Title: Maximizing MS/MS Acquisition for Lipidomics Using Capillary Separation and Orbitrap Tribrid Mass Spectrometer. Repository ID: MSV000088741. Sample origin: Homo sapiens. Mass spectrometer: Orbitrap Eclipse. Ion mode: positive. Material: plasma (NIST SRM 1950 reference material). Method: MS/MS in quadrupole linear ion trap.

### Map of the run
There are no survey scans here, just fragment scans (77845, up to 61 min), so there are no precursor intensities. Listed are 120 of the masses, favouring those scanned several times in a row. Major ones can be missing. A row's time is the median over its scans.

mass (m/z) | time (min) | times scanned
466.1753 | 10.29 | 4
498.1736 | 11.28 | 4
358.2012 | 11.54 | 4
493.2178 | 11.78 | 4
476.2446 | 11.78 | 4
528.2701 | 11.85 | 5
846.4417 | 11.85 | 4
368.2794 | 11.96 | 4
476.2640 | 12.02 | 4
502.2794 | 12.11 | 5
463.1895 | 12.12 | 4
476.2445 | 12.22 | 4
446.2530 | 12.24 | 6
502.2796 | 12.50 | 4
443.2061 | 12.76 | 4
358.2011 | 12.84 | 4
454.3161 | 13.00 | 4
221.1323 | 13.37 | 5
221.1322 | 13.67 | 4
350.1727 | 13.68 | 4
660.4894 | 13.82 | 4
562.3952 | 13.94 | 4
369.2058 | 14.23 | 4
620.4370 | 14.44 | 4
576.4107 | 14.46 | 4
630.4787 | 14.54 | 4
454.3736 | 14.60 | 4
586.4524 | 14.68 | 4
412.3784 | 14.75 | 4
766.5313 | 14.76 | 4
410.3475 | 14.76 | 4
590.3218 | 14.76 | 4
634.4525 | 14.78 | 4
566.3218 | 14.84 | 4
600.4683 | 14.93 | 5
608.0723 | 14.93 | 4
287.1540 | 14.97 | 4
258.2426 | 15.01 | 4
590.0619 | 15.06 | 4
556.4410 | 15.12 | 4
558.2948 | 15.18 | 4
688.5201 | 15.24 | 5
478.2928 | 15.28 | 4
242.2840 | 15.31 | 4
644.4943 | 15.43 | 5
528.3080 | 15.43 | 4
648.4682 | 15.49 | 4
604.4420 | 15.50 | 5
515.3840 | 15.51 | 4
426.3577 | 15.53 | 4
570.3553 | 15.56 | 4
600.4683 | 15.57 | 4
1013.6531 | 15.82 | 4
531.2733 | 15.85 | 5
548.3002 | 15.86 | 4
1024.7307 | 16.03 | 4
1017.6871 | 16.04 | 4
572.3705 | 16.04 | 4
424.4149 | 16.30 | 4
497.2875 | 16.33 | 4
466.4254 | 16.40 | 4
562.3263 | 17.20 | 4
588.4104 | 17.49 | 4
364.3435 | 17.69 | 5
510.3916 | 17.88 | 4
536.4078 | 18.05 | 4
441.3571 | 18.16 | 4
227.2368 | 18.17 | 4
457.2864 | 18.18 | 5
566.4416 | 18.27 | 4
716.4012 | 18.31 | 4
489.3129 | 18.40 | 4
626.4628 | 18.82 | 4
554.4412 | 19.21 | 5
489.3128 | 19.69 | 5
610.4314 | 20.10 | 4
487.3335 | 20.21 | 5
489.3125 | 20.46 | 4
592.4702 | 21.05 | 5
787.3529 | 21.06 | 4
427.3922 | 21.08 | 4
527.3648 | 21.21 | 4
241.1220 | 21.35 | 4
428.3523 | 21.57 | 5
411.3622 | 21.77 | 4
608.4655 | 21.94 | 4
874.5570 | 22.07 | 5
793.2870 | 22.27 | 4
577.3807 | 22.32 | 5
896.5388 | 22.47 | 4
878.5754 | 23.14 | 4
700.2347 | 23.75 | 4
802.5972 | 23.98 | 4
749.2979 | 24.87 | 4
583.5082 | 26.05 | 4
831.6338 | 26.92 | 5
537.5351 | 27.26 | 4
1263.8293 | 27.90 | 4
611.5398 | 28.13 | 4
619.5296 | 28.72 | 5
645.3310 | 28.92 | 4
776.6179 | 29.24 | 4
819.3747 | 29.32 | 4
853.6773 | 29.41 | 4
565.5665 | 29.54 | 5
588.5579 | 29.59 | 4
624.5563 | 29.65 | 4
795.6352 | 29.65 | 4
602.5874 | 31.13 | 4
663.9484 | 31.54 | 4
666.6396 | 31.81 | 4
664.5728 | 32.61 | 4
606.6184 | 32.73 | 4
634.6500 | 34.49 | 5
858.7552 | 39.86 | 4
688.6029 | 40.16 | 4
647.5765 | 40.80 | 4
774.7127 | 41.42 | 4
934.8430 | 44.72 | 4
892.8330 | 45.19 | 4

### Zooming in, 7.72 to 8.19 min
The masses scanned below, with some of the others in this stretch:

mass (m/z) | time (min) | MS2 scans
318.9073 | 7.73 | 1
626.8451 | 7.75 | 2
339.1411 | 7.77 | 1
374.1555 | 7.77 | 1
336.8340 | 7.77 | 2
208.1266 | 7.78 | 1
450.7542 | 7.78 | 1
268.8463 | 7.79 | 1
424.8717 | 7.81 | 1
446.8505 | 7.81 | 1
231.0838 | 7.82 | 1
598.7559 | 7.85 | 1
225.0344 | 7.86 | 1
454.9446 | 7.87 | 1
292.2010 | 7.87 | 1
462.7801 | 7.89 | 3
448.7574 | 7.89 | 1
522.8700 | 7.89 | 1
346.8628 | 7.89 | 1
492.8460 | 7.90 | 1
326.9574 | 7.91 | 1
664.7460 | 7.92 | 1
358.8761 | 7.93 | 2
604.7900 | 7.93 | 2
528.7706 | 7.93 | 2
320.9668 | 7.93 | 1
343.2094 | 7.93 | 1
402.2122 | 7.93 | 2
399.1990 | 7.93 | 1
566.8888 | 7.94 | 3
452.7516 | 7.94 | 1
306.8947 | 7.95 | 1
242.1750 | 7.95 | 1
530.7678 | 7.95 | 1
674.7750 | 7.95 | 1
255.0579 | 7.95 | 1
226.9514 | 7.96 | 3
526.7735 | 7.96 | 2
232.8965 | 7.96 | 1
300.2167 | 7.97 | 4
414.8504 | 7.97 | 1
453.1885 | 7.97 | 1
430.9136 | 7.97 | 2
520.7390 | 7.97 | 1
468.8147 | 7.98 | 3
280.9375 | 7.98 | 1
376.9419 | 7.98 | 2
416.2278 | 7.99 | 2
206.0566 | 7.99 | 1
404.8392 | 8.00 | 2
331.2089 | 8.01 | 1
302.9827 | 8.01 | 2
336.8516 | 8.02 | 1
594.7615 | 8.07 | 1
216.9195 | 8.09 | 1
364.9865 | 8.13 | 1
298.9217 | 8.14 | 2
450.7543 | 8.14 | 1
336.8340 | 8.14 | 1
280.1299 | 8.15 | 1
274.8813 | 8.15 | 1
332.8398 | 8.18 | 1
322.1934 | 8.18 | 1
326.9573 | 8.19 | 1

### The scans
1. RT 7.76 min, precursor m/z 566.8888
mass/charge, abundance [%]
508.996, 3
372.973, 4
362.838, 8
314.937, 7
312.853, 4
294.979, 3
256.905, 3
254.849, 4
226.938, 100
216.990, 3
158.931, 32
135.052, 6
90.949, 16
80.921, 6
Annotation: Reads as salt cluster ion.

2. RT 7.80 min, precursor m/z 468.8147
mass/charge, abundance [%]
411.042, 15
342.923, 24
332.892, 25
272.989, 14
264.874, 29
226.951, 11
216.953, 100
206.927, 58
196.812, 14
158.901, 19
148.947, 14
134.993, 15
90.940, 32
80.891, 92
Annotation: Reads as inorganic or metal-containing ion.

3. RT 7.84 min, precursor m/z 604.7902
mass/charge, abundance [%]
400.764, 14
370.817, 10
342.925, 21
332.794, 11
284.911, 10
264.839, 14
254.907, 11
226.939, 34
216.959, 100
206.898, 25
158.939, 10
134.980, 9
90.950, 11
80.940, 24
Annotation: Reads as inorganic or metal-containing ion.

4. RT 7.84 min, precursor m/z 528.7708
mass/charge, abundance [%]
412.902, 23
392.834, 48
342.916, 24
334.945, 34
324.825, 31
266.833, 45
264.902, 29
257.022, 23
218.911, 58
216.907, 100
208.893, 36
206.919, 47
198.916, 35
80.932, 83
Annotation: Reads as inorganic or metal-containing ion.

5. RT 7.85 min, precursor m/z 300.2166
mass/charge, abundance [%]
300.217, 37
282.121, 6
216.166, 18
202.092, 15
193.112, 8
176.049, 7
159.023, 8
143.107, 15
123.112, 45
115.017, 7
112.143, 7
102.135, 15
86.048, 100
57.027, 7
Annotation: Ion formula probably C16H30NO4+. This scan alone may not settle the call. Some main peaks are unassigned, so the spectrum may be mixed.

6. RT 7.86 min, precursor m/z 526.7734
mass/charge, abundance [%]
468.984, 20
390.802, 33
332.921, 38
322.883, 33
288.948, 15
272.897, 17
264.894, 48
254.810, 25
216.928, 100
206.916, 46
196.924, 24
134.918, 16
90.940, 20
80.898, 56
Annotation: Reads as inorganic or metal-containing ion.

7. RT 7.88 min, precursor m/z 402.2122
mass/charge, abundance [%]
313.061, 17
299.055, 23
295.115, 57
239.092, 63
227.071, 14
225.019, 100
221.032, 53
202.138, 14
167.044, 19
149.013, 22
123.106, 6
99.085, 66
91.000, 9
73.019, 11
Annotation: Reads as siloxane background ion. This scan alone may not settle the call.

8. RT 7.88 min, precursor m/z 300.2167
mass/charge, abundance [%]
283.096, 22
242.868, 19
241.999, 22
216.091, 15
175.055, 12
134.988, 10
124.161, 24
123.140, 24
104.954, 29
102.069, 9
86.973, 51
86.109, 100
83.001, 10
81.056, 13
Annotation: Ion formula probably C16H30NO4+. Some main peaks are unassigned, so the spectrum may be mixed.

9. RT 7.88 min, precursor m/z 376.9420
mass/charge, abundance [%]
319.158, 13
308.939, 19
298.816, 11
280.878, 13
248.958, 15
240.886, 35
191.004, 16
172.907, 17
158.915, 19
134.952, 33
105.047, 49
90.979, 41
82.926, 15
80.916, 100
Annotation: Ion formula probably C11H16Cl2O2PS3+.

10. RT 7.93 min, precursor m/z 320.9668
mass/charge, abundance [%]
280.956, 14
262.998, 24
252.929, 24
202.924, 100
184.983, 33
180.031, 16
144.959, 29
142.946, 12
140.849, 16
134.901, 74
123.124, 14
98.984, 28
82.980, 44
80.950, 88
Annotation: Reads as inorganic or metal-containing ion.

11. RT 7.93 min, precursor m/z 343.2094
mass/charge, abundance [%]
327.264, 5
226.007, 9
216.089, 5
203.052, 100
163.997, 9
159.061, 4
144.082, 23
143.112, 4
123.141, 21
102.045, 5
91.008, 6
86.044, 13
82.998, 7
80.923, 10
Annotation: Ion formula probably C16H32NaO6+.
Fragment ions:
m/z 203.052 C6H12NaO6+

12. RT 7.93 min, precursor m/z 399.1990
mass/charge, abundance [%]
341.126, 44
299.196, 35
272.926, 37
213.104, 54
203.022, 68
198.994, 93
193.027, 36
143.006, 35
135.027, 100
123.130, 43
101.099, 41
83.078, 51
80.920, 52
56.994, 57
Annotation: Unassigned.

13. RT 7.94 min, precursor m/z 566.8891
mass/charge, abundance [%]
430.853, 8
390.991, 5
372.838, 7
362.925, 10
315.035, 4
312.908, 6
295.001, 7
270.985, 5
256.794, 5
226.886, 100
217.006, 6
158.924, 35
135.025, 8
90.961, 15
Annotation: Reads as salt cluster ion.

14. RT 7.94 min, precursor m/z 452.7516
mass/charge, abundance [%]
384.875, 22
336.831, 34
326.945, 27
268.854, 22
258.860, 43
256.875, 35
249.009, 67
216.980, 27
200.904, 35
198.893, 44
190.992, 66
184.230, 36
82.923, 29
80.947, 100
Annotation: Reads as inorganic or metal-containing ion.

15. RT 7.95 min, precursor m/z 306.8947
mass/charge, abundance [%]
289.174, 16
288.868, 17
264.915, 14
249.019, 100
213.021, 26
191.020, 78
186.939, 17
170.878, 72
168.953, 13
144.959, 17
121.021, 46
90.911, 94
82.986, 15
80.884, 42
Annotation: No annotation.

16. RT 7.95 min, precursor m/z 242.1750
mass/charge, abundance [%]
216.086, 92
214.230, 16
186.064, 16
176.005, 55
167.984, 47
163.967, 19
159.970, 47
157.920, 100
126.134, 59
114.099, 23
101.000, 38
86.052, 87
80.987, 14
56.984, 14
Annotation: Ion formula probably C13H24NO3+. Some main peaks are unassigned, so the spectrum may be mixed.

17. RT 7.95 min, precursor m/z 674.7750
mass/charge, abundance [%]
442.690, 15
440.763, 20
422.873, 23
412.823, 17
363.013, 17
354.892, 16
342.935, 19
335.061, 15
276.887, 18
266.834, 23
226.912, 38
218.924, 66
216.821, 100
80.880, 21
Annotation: Reads as inorganic or metal-containing ion.

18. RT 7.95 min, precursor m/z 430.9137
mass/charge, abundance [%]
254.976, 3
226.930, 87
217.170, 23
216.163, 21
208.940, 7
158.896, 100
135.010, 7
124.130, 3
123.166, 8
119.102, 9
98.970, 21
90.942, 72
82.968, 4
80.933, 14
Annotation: Reads as salt cluster ion.

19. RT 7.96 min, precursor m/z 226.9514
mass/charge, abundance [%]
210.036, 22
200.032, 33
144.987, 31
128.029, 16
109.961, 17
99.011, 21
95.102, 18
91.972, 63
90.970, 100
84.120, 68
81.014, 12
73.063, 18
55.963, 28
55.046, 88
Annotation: Unassigned.

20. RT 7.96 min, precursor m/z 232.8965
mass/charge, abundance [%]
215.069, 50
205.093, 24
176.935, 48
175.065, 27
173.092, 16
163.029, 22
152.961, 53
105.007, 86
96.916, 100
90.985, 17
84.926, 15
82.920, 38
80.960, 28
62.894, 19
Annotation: Unknown.

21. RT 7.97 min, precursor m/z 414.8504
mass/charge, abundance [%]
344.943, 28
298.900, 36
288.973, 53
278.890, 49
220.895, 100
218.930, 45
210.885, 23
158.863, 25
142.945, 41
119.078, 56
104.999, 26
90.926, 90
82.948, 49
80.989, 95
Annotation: Reads as inorganic or metal-containing ion.

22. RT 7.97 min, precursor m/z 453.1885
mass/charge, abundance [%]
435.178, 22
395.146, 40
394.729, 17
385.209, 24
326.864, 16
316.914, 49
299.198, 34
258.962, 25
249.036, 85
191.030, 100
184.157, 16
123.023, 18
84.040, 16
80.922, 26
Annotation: Ion formula probably C24H30NaO7+.

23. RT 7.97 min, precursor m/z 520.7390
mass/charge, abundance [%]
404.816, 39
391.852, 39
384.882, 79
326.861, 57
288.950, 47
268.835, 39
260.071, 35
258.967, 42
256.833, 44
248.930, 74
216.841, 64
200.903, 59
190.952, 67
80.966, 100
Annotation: Reads as inorganic or metal-containing ion.

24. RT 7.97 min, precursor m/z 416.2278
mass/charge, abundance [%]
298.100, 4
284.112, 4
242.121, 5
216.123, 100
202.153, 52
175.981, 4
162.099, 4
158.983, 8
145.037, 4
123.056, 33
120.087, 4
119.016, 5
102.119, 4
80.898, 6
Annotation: Ion C20H34NO8+, likely [M+H]+ of C20H33NO8; structure open. This scan alone may not settle the call.
Fragment ions:
m/z 216.123 C10H18NO4+
m/z 284.112 C13H18NO6+

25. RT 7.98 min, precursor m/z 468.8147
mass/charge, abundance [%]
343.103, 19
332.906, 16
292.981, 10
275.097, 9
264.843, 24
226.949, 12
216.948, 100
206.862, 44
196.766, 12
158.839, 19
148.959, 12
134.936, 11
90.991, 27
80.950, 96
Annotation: Reads as inorganic or metal-containing ion.

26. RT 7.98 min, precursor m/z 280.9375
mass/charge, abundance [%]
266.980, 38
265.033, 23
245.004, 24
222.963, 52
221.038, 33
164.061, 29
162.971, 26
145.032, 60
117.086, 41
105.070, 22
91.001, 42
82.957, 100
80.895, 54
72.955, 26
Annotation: Unassigned.

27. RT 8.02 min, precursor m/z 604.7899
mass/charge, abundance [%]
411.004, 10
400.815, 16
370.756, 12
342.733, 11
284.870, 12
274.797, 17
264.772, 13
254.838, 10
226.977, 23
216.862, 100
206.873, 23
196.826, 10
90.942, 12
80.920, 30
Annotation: Reads as inorganic or metal-containing ion.

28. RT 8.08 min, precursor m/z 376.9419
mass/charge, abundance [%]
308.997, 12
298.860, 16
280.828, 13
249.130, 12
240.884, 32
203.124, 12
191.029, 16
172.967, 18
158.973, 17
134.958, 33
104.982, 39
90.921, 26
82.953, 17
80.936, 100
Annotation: Reads as inorganic or metal-containing ion.

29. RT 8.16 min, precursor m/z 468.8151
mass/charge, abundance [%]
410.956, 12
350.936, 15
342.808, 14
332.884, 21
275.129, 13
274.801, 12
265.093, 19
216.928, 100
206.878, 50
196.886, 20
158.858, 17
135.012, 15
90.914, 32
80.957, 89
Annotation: Reads as inorganic or metal-containing ion.

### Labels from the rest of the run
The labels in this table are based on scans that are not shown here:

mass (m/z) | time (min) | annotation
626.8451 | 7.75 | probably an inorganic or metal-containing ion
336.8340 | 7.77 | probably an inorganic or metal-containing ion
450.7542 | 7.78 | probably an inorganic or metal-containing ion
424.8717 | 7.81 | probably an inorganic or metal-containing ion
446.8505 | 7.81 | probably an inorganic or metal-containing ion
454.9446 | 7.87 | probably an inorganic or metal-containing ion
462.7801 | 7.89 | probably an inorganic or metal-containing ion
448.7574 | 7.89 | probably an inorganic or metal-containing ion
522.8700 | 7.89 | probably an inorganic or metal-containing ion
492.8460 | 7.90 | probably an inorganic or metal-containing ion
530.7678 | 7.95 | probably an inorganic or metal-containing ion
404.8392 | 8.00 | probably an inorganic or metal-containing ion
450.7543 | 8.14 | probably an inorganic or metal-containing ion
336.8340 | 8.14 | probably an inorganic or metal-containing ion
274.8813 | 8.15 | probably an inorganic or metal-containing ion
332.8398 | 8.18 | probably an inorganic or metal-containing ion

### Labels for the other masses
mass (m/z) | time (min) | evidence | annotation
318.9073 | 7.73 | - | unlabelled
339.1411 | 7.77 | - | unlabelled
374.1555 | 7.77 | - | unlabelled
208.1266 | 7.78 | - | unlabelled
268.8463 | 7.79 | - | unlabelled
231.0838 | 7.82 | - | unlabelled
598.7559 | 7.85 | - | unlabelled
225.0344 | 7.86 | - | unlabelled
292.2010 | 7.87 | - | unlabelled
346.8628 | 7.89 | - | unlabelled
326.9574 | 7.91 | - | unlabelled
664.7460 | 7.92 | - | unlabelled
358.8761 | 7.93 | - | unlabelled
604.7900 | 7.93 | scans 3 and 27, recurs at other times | probably an inorganic or metal-containing ion (perhaps background, or a peak's tail)
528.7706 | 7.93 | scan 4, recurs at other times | probably an inorganic or metal-containing ion (perhaps background, or a peak's tail)
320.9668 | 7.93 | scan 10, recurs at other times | probably an inorganic or metal-containing ion (perhaps background, or a peak's tail)
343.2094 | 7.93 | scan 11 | tentatively C16H32NaO6+
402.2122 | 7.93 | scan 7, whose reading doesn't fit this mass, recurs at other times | unlabelled (perhaps background, or a peak's tail)
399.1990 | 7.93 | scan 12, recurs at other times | unlabelled (perhaps background, or a peak's tail)
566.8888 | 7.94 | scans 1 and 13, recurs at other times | probably a salt cluster ion (perhaps background, or a peak's tail)
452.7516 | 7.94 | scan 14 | probably an inorganic or metal-containing ion
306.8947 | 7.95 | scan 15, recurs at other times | unlabelled (perhaps background, or a peak's tail)
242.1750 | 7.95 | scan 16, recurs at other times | tentatively C13H24NO3+ (the spectrum may be mixed) (perhaps background, or a peak's tail)
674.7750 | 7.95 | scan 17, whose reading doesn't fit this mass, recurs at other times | unlabelled (perhaps background, or a peak's tail)
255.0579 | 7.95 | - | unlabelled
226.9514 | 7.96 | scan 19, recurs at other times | unlabelled (perhaps background, or a peak's tail)
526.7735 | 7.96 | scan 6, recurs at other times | probably an inorganic or metal-containing ion (perhaps background, or a peak's tail)
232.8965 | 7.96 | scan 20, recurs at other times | unlabelled (perhaps background, or a peak's tail)
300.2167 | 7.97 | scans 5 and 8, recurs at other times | tentatively C16H30NO4+ (the spectrum may be mixed) (perhaps background, or a peak's tail)
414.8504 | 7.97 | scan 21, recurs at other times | probably an inorganic or metal-containing ion (perhaps background, or a peak's tail)
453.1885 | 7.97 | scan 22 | tentatively C24H30NaO7+
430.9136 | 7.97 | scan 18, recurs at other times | probably a salt cluster ion (perhaps background, or a peak's tail)
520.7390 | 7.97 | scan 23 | probably an inorganic or metal-containing ion
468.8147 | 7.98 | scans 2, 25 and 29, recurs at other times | probably an inorganic or metal-containing ion (perhaps background, or a peak's tail)
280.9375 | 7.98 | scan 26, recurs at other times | unlabelled (perhaps background, or a peak's tail)
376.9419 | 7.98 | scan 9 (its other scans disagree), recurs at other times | tentatively C11H16Cl2O2PS3+ (perhaps background, or a peak's tail)
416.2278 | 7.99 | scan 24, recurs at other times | probably C20H33NO8 [M+H]+ (perhaps background, or a peak's tail)
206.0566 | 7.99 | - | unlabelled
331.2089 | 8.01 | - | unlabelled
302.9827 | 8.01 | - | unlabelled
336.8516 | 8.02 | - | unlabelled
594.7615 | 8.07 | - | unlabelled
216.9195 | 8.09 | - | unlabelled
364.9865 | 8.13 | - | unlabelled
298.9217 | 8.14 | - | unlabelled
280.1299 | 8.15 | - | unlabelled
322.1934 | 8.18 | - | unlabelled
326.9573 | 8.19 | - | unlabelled